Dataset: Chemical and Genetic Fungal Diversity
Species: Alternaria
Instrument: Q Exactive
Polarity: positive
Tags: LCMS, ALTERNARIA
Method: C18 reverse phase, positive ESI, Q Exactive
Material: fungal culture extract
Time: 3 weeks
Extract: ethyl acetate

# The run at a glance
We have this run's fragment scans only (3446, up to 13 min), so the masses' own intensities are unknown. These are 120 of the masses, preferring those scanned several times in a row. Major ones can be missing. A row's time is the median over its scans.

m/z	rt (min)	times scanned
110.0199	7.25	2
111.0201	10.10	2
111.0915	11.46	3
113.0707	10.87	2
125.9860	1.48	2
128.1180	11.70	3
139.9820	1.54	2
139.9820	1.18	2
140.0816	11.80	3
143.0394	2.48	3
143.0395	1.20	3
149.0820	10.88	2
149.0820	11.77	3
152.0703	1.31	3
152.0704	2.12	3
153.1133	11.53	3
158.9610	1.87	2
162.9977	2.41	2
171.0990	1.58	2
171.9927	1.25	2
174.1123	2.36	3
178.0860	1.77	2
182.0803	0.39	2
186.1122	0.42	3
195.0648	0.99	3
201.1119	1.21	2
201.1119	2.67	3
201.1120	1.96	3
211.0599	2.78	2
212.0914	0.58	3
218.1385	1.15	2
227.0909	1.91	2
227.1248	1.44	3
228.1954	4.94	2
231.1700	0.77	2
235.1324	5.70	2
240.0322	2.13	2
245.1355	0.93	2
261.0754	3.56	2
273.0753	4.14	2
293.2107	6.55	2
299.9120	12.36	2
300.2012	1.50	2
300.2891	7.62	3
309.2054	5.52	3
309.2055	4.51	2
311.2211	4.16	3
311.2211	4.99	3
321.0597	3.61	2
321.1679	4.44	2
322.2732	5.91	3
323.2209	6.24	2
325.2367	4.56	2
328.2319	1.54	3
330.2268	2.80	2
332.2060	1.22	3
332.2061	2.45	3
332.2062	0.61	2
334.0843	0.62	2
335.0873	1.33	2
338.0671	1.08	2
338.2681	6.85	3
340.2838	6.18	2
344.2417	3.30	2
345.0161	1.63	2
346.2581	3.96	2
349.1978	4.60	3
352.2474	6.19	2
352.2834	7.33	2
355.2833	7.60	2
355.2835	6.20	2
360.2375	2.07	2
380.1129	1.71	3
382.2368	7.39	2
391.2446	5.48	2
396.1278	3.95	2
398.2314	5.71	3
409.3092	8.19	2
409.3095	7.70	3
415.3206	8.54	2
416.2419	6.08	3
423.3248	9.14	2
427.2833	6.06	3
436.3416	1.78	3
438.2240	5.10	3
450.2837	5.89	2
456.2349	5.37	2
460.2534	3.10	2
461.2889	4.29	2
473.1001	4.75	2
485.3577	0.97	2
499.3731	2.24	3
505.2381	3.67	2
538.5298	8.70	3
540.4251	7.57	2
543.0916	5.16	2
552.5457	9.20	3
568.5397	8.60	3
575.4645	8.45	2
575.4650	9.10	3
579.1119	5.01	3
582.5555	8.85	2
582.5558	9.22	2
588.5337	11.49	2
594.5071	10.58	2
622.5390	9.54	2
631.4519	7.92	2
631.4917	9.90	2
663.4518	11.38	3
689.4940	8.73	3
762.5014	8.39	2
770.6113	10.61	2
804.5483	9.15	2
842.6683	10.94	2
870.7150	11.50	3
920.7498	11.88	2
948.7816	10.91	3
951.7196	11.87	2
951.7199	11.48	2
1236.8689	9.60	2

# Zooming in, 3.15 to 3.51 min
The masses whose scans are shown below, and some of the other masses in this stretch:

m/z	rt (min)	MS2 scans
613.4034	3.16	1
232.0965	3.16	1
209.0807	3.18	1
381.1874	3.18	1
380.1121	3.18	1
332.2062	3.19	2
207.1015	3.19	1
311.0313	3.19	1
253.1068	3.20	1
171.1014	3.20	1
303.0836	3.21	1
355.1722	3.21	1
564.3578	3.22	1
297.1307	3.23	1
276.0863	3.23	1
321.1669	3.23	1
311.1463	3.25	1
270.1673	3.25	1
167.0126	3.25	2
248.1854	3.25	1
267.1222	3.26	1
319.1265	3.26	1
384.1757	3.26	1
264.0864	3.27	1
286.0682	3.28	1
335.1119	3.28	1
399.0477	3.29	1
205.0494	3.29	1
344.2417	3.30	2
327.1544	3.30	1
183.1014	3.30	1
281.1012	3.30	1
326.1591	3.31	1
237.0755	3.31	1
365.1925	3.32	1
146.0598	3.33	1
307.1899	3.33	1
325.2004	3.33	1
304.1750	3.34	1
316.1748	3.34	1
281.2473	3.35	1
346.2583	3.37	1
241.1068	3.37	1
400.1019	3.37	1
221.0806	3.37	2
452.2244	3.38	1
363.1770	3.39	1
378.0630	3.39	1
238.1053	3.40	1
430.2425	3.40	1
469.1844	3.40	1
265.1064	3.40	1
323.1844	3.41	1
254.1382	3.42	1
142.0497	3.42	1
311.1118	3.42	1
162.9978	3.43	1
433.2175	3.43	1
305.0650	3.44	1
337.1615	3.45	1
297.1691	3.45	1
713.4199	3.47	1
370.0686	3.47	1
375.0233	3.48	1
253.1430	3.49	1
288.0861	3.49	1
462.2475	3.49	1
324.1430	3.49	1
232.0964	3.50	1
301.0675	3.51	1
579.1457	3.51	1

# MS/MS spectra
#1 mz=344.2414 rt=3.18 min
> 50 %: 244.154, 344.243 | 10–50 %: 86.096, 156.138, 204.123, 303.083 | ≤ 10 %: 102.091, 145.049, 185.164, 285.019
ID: Likely formula C18H33NO5 ([M+H]+, ion C18H34NO5+). A better scan would help confirm this. Estimated probability 0.85.
Annotated peaks:
  m/z 86.096 C5H12N+
  m/z 102.091 C5H12NO+
  m/z 145.049 C6H9O4+
  m/z 156.138 C9H18NO+
  m/z 204.123 C9H18NO4+
  m/z 244.154 C12H22NO4+
  m/z 344.243 precursor

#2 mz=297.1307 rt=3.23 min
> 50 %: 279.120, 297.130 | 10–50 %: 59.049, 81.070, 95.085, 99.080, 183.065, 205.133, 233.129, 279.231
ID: Ion formula probably C13H22NaO6+. Another ion of the same compound would help confirm this. Estimated probability 0.89.
Annotated peaks:
  m/z 59.049 C3H7O+
  m/z 81.070 C6H9+
  m/z 95.085 C7H11+
  m/z 99.080 C6H11O+
  m/z 183.065 C9H11O4+
  m/z 279.120 C13H20NaO5+ (H2O lost)
  m/z 297.130 precursor

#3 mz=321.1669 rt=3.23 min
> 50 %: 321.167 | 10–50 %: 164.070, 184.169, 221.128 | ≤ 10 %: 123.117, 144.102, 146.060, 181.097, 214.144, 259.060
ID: By mass alone: 144.102 C7H14NO2+, 123.117 C9H15+.

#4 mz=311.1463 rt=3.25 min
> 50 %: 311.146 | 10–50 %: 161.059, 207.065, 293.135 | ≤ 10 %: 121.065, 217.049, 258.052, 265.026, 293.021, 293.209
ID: Neutral losses: H2O to 293.135. By mass alone: 121.065 C8H9O+.

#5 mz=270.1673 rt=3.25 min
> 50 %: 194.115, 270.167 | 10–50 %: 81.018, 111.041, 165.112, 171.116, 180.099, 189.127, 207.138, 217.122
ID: Likely formula C12H25NO4 ([M+Na]+, ion C12H25NNaO4+). Estimated probability 0.76.
Annotated peaks:
  m/z 111.041 C4H8NaO2+
  m/z 165.112 C7H17O4+
  m/z 180.099 C8H15NNaO2+ (C4H10O2 lost)
  m/z 194.115 C9H17NNaO2+ (C3H8O2 lost)
  m/z 270.167 precursor

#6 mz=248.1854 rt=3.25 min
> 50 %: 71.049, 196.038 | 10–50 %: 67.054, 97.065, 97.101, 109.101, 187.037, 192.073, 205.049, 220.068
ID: Comes out with scan 5, and the two masses fit one molecule, C12H25NO4, as [M+Na]+ there and [M+H]+ here. That would make the ion C12H26NO4+.

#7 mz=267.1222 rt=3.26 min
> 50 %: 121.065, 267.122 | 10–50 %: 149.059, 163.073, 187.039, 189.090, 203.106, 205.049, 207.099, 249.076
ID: Ion formula C14H19O5+; adduct and structure open. Estimated probability 1.00.
Annotated peaks:
  m/z 121.065 C8H9O+
  m/z 149.059 C9H9O2+
  m/z 187.039 C11H7O3+
  m/z 189.090 C12H13O2+ (C2H6O3 lost)
  m/z 203.106 C13H15O2+ (CH2O2 + H2O lost)
  m/z 205.049 C11H9O4+
  m/z 267.122 precursor

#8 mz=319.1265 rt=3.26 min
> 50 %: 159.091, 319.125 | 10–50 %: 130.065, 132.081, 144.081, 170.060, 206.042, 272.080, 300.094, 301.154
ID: Likely formula C14H20N2O5 ([M+Na]+, ion C14H20N2NaO5+). A better scan would help confirm this. Estimated probability 0.72.
Annotated peaks:
  m/z 130.065 C9H8N+
  m/z 132.081 C9H10N+
  m/z 144.081 C10H10N+
  m/z 159.091 C10H11N2+
  m/z 170.060 C11H8NO+
  m/z 206.042 C8H9NNaO4+
  m/z 319.125 precursor

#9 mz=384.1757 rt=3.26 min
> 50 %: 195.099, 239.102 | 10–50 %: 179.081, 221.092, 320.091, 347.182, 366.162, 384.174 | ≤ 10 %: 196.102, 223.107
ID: Ion formula probably C17H26N3O7+. Another ion of the same compound would help confirm this. Estimated probability 0.64.
Annotated peaks:
  m/z 179.081 C9H11N2O2+
  m/z 221.092 C11H13N2O3+
  m/z 223.107 C11H15N2O3+
  m/z 239.102 C11H15N2O4+
  m/z 384.174 precursor

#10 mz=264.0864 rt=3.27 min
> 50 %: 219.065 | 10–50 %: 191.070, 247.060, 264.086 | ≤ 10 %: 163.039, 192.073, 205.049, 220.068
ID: Ion formula probably C13H14NO5+. Estimated probability 0.76.
Annotated peaks:
  m/z 191.070 C11H11O3+ (C2H3NO2 lost)
  m/z 205.049 C11H9O4+ (C2H5NO lost)
  m/z 219.065 C12H11O4+ (CH3NO lost)
  m/z 247.060 C13H11O5+ (NH3 lost)
  m/z 264.086 precursor

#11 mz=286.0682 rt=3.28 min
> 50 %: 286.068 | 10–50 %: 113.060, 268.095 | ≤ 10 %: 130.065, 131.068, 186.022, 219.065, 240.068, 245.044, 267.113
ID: Ion formula probably C13H13NNaO5+. Another ion of the same compound would help confirm this. Estimated probability 0.82.
Annotated peaks:
  m/z 113.060 C6H9O2+
  m/z 130.065 C9H8N+
  m/z 219.065 C12H11O4+ (CH2NNaO lost)
  m/z 245.044 C13H9O5+
  m/z 286.068 precursor

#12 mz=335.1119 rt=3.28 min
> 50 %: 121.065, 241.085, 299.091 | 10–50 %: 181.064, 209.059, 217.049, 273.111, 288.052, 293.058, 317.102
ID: Likely formula C17H18O7 ([M+H]+, ion C17H19O7+). Estimated probability 0.96.
Annotated peaks:
  m/z 121.065 C8H9O+
  m/z 181.064 C13H9O+
  m/z 209.059 C14H9O2+
  m/z 217.049 C12H9O4+
  m/z 241.085 C15H13O3+ (C2H6O4 lost)
  m/z 273.111 C16H17O4+ (CH2O3 lost)
  m/z 299.091 C17H15O5+ (2 H2O lost)
  m/z 317.102 C17H17O6+ (H2O lost)

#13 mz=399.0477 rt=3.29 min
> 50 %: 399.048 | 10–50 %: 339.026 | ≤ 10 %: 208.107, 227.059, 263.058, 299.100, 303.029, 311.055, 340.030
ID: Likely formula C15H18Cl2N2O5 ([M+Na]+, ion C15H18Cl2N2NaO5+). Another ion of the same compound would help confirm this. Estimated probability 0.72.
Annotated peaks:
  m/z 299.100 C14H16N2NaO4+ (CH2Cl2O lost)
  m/z 303.029 C12H13Cl2N2O3+ (C3H5NaO2 lost)
  m/z 339.026 C13H14Cl2N2NaO3+ (C2H4O2 lost)
  m/z 399.048 precursor

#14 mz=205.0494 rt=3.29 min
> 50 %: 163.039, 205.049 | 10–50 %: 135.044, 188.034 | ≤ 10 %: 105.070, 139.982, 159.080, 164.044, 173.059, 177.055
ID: Ion formula C11H9O4+; adduct and structure open. Estimated probability 0.95.
Annotated peaks:
  m/z 105.070 C8H9+ (C3O4 lost)
  m/z 135.044 C8H7O2+ (C3H2O2 lost)
  m/z 163.039 C9H7O3+ (C2H2O lost)
  m/z 177.055 C10H9O3+ (CO lost)
  m/z 205.049 precursor

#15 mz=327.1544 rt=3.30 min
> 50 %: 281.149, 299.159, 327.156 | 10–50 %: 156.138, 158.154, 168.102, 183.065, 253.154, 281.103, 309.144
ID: Ion formula C15H23N2O6+; adduct and structure open. Estimated probability 1.00.
Annotated peaks:
  m/z 156.138 C9H18NO+
  m/z 158.154 C9H20NO+
  m/z 168.102 C9H14NO2+
  m/z 183.065 C9H11O4+
  m/z 253.154 C13H21N2O3+ (C2H2O3 lost)
  m/z 281.149 C14H21N2O4+ (CH2O2 lost)
  m/z 299.159 C14H23N2O5+ (CO lost)
  m/z 309.144 C15H21N2O5+ (H2O lost)
  m/z 327.156 precursor

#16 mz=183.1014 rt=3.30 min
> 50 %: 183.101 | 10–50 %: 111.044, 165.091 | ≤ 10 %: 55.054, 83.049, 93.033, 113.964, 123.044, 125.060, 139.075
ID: Likely formula C10H14O3 ([M+H]+, ion C10H15O3+). Estimated probability 0.95.
Annotated peaks:
  m/z 55.054 C4H7+
  m/z 83.049 C5H7O+
  m/z 93.033 C6H5O+ (C4H10O2 lost)
  m/z 111.044 C6H7O2+ (C4H8O lost)
  m/z 123.044 C7H7O2+ (C3H8O lost)
  m/z 125.060 C7H9O2+ (C3H6O lost)
  m/z 139.075 C8H11O2+ (C2H4O lost)
  m/z 165.091 C10H13O2+ (H2O lost)
  m/z 183.101 precursor

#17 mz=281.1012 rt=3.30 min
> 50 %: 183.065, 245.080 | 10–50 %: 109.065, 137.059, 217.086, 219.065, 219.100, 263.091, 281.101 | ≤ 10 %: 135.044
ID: Ion formula C14H17O6+; adduct and structure open. Estimated probability 1.00.
Annotated peaks:
  m/z 109.065 C7H9O+
  m/z 135.044 C8H7O2+
  m/z 137.059 C8H9O2+
  m/z 183.065 C9H11O4+ (C5H6O2 lost)
  m/z 217.086 C13H13O3+ (CH2O2 + H2O lost)
  m/z 219.065 C12H11O4+ (C2H6O2 lost)
  m/z 245.080 C14H13O4+ (2 H2O lost)
  m/z 263.091 C14H15O5+ (H2O lost)
  m/z 281.101 precursor

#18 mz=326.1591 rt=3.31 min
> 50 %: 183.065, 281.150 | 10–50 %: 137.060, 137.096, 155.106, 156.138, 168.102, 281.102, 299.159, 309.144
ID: Ion formula probably C16H24NO6+. A better scan would help confirm this. Estimated probability 0.89.
Annotated peaks:
  m/z 137.060 C8H9O2+
  m/z 137.096 C9H13O+
  m/z 155.106 C9H15O2+
  m/z 156.138 C9H18NO+
  m/z 168.102 C9H14NO2+
  m/z 183.065 C9H11O4+
  m/z 281.102 C14H17O6+ (C2H7N lost)

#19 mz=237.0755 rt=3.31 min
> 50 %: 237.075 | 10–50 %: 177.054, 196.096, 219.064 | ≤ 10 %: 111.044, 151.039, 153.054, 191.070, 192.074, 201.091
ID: Ion formula C12H13O5+; adduct and structure open. Estimated probability 0.99.
Structure candidates for C12H12O5 [M+H]+, most likely first:
  methyl 7-methoxy-2-methyl-3-oxo-1-benzofuran-2-carboxylate, COC(=O)C1(C)Oc2c(OC)cccc2C1=O: 0.05
  COc1c(O)cc2ccoc(CCC(=O)O)c1-2: 0.05
  COc1c(O)c(CCC(=O)O)cc2ccoc12: 0.04
  none of these: 0.86
Annotated peaks:
  m/z 111.044 C6H7O2+
  m/z 151.039 C8H7O3+ (C4H6O2 lost)
  m/z 153.054 C8H9O3+ (C4H4O2 lost)
  m/z 177.054 C10H9O3+ (C2H4O2 lost)
  m/z 191.070 C11H11O3+ (CH2O2 lost)
  m/z 219.064 C12H11O4+ (H2O lost)
  m/z 237.075 precursor

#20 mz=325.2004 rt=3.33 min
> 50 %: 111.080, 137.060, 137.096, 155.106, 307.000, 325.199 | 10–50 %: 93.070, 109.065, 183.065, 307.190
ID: Ion formula C18H29O5+; adduct and structure open. Estimated probability 1.00.
Annotated peaks:
  m/z 93.070 C7H9+
  m/z 109.065 C7H9O+
  m/z 111.080 C7H11O+
  m/z 137.060 C8H9O2+
  m/z 137.096 C9H13O+
  m/z 155.106 C9H15O2+
  m/z 183.065 C9H11O4+
  m/z 307.190 C18H27O4+ (H2O lost)
  m/z 325.199 precursor

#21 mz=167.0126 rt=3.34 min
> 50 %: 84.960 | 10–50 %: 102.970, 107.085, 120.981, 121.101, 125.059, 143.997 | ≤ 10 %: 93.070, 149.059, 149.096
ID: Reads as inorganic or metal-containing ion. A better scan would help confirm this. Estimated probability 0.78.

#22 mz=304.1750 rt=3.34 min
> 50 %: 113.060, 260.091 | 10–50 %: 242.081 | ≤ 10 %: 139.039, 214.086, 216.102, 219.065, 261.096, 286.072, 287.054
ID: Ion formula probably C14H26NO6+. Much of the strong signal is not assigned to this ion.

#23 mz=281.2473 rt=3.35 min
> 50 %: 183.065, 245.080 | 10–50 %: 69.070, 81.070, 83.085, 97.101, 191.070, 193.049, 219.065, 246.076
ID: Ion formula C18H33O2+; adduct and structure open. A better scan would help confirm this.

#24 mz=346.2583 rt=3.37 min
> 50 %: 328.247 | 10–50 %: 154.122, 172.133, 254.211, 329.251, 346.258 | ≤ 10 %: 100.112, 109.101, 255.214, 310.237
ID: Likely formula C18H35NO5 ([M+H]+, ion C18H36NO5+). Estimated probability 0.97.
Annotated peaks:
  m/z 100.112 C6H14N+
  m/z 154.122 C9H16NO+
  m/z 172.133 C9H18NO2+
  m/z 254.211 C15H28NO2+ (C3H8O3 lost)
  m/z 328.247 C18H34NO4+ (H2O lost)
  m/z 346.258 precursor

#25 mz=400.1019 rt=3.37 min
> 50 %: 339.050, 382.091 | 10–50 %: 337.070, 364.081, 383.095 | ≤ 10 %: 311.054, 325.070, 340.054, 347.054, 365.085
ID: Likely formula C20H17NO8 ([M+H]+, ion C20H18NO8+). Estimated probability 0.95.
Annotated peaks:
  m/z 311.054 C17H11O6+ (C3H7NO2 lost)
  m/z 325.070 C18H13O6+ (C2H5NO2 lost)
  m/z 337.070 C19H13O6+ (CH5NO2 lost)
  m/z 339.050 C18H11O7+ (C2H7NO lost)
  m/z 347.054 C20H11O6+ (2 H2O + NH3 lost)
  m/z 364.081 C20H14NO6+ (2 H2O lost)
  m/z 382.091 C20H16NO7+ (H2O lost)

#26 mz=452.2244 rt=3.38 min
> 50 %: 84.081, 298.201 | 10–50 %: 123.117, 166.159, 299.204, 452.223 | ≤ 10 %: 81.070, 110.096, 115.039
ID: Tentatively COC(=O)CCC(=O)OCCN1C(C)(C)CC(OC(=O)CCC(=O)OC)CC1(C)C (C21H35NO8, [M+Na]+). Estimated probability 0.52.
Structure candidates for C21H35NO8 [M+Na]+, most likely first:
  COC(=O)CCC(=O)OCCN1C(C)(C)CC(OC(=O)CCC(=O)OC)CC1(C)C: 0.52
  none of these: 0.48
Annotated peaks:
  m/z 84.081 C5H10N+
  m/z 110.096 C7H12N+
  m/z 123.117 C9H15+
  m/z 166.159 C11H20N+
  m/z 298.201 C16H28NO4+
  m/z 452.223 precursor

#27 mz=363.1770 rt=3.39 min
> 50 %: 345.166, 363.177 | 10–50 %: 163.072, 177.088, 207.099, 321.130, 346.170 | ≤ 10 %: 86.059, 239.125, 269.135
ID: Likely formula C18H28O6 ([M+Na]+, ion C18H28NaO6+). Estimated probability 0.75.
Annotated peaks:
  m/z 163.072 C8H12NaO2+
  m/z 177.088 C9H14NaO2+
  m/z 207.099 C10H16NaO3+
  m/z 239.125 C11H20NaO4+
  m/z 269.135 C12H22NaO5+ (C6H6O lost)
  m/z 321.130 C15H22NaO6+ (C3H6 lost)
  m/z 345.166 C18H26NaO5+ (H2O lost)
  m/z 363.177 precursor

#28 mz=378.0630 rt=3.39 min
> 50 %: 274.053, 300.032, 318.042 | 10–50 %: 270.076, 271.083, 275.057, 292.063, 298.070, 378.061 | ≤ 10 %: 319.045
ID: Ion formula probably C17H16NO7S+. Estimated probability 0.56.
Annotated peaks:
  m/z 270.076 C15H12NO4+
  m/z 271.083 C15H13NO4+•
  m/z 274.053 C14H12NO3S+
  m/z 292.063 C14H14NO4S+ (C3H2O3 lost)
  m/z 298.070 C16H12NO5+ (CH4O2S lost)
  m/z 300.032 C15H10NO4S+ (C2H6O3 lost)
  m/z 318.042 C15H12NO5S+ (C2H4O2 lost)
  m/z 378.061 precursor

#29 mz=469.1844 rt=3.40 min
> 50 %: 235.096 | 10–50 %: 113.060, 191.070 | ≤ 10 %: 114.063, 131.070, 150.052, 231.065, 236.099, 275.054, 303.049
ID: Ion formula C26H29O8+; adduct and structure open. Estimated probability 0.98.
Annotated peaks:
  m/z 113.060 C6H9O2+
  m/z 191.070 C11H11O3+
  m/z 235.096 C13H15O4+
  m/z 303.049 C15H11O7+

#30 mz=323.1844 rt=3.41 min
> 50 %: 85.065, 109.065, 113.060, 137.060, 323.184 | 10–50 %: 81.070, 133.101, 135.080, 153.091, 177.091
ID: Formula only (level 4): ion C18H27O5+; adduct uncertain.
Annotated peaks:
  m/z 81.070 C6H9+
  m/z 85.065 C5H9O+
  m/z 109.065 C7H9O+
  m/z 113.060 C6H9O2+
  m/z 133.101 C10H13+
  m/z 135.080 C9H11O+
  m/z 137.060 C8H9O2+
  m/z 153.091 C9H13O2+
  m/z 177.091 C11H13O2+
  m/z 323.184 precursor

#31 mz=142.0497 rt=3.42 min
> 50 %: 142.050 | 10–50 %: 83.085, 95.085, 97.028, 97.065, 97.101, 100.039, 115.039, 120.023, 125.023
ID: Ion formula C6H8NO3+; adduct and structure open. A better scan would help confirm this.

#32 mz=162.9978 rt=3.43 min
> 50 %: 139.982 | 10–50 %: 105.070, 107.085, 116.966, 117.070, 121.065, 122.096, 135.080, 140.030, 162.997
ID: Reads as inorganic or metal-containing ion. A better scan would help confirm this. Estimated probability 0.78.

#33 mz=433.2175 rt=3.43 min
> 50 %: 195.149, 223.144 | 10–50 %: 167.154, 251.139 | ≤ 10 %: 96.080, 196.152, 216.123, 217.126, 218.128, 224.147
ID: Formula candidates: C20H37N2O4S2+ 0.11. By mass alone: 167.154 C10H19N2+.

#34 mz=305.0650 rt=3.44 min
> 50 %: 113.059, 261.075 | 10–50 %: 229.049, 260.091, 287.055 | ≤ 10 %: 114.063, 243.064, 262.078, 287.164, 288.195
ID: Likely formula C15H12O7 ([M+H]+, ion C15H13O7+). Estimated probability 0.95.
Annotated peaks:
  m/z 229.049 C13H9O4+ (C2H4O3 lost)
  m/z 243.064 C14H11O4+ (CH2O3 lost)
  m/z 261.075 C14H13O5+ (CO2 lost)
  m/z 287.055 C15H11O6+ (H2O lost)

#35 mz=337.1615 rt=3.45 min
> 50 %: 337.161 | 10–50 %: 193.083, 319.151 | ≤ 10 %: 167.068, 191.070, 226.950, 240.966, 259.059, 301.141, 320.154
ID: Ion formula probably C16H26NaO6+. Estimated probability 0.88.
Annotated peaks:
  m/z 167.068 C7H12NaO3+
  m/z 193.083 C9H14NaO3+
  m/z 319.151 C16H24NaO5+ (H2O lost)
  m/z 337.161 precursor

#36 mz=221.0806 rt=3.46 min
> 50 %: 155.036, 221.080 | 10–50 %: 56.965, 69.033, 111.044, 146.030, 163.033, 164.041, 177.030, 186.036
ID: Ion formula C12H13O4+; adduct and structure open. A better scan would help confirm this. Much of the strong signal is not assigned to this ion.

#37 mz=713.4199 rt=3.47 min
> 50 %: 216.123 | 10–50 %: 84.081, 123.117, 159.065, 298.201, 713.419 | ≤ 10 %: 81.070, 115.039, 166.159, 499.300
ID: Ion formula probably C36H61N2O12+. Estimated probability 0.67.
Annotated peaks:
  m/z 81.070 C6H9+
  m/z 84.081 C5H10N+
  m/z 115.039 C5H7O3+
  m/z 123.117 C9H15+
  m/z 159.065 C7H11O4+
  m/z 166.159 C11H20N+
  m/z 216.123 C10H18NO4+
  m/z 298.201 C16H28NO4+
  m/z 499.300 C25H43N2O8+
  m/z 713.419 precursor

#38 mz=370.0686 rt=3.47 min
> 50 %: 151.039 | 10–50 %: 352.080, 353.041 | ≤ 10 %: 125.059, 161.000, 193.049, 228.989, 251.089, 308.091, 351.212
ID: Ion formula probably C16H17ClNO7+. Another ion of the same compound would help confirm this. Estimated probability 0.69.
Annotated peaks:
  m/z 125.059 C7H9O2+
  m/z 151.039 C8H7O3+
  m/z 161.000 C6H6ClO3+
  m/z 193.049 C10H9O4+
  m/z 228.989 C9H6ClO5+
  m/z 353.041 C16H14ClO7+ (NH3 lost)

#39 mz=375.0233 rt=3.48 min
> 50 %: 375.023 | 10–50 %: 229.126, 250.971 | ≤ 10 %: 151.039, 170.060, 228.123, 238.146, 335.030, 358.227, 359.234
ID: No annotation.

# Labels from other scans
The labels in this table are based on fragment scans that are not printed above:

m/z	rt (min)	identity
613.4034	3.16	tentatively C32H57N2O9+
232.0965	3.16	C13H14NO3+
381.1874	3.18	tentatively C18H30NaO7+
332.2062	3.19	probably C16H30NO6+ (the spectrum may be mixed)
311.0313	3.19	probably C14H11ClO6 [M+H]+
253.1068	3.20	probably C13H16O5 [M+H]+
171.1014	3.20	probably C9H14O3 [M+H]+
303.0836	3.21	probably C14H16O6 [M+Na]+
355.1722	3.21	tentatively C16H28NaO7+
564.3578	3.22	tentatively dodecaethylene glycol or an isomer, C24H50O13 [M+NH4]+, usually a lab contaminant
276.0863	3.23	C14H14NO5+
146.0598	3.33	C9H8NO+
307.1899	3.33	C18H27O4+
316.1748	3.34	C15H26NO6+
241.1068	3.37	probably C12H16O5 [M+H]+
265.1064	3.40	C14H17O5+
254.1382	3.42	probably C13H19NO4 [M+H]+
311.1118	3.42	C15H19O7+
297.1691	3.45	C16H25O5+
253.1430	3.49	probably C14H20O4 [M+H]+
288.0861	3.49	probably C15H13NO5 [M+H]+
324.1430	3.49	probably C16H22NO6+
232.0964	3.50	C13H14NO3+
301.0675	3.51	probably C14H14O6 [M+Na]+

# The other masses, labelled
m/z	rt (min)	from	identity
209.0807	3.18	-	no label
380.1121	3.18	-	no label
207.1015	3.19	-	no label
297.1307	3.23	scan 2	tentatively C13H22NaO6+
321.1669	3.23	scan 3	no label
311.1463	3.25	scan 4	no label
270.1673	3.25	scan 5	probably C12H25NO4 [M+Na]+
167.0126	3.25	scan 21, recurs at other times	probably an inorganic or metal-containing ion (perhaps background, or a peak's tail)
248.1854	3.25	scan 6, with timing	probably [M+H]+ of the molecule that gives 270.1673 (C12H25NO4)
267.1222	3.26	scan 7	C14H19O5+
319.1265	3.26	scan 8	probably C14H20N2O5 [M+Na]+
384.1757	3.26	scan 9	tentatively C17H26N3O7+
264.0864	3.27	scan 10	tentatively C13H14NO5+
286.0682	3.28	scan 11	tentatively C13H13NNaO5+
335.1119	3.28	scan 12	probably C17H18O7 [M+H]+
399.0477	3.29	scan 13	probably C15H18Cl2N2O5 [M+Na]+
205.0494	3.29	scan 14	C11H9O4+
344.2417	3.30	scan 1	probably C18H33NO5 [M+H]+
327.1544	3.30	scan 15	C15H23N2O6+
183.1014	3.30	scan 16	probably C10H14O3 [M+H]+
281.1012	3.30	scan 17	C14H17O6+
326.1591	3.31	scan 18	tentatively C16H24NO6+
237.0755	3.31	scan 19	C12H13O5+
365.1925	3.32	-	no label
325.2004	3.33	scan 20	C18H29O5+
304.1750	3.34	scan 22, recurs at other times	tentatively C14H26NO6+ (the spectrum may be mixed) (perhaps background, or a peak's tail)
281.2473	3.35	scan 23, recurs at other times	probably C18H33O2+ (perhaps background, or a peak's tail)
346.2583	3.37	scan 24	probably C18H35NO5 [M+H]+
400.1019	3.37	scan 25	probably C20H17NO8 [M+H]+
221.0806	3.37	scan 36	probably C12H13O4+ (the spectrum may be mixed)
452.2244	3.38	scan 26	tentatively COC(=O)CCC(=O)OCCN1C(C)(C)CC(OC(=O)CCC(=O)OC)CC1(C)C, C21H35NO8 [M+Na]+, usually a lab contaminant
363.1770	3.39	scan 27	probably C18H28O6 [M+Na]+
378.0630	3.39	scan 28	tentatively C17H16NO7S+
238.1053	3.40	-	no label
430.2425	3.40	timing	probably [M+H]+ of the molecule that gives 452.2244 (C21H35NO8), usually a lab contaminant
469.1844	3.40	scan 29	C26H29O8+
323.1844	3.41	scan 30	C18H27O5+
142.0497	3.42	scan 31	probably C6H8NO3+
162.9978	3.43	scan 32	probably an inorganic or metal-containing ion
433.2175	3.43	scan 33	no label
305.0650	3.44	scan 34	probably C15H12O7 [M+H]+
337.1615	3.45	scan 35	tentatively C16H26NaO6+
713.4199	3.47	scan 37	tentatively C36H61N2O12+
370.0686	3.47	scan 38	tentatively C16H17ClNO7+
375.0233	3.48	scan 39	no label
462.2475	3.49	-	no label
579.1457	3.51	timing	probably [2M+Na]+ of the molecule that gives 301.0675 (C14H14O6)

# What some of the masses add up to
- At 3.25 min, 2 masses probably come from one molecule, C12H25NO4: 270.1673 [M+Na]+ and 248.1854 [M+H]+.
- At 3.38 min, 2 masses probably come from one molecule, tentatively COC(=O)CCC(=O)OCCN1C(C)(C)CC(OC(=O)CCC(=O)OC)CC1(C)C (C21H35NO8), usually a lab contaminant: 452.2244 [M+Na]+ and 430.2425 [M+H]+.
- At 3.51 min, 2 masses probably come from one molecule, C14H14O6: 301.0675 [M+Na]+ and 579.1457 [2M+Na]+.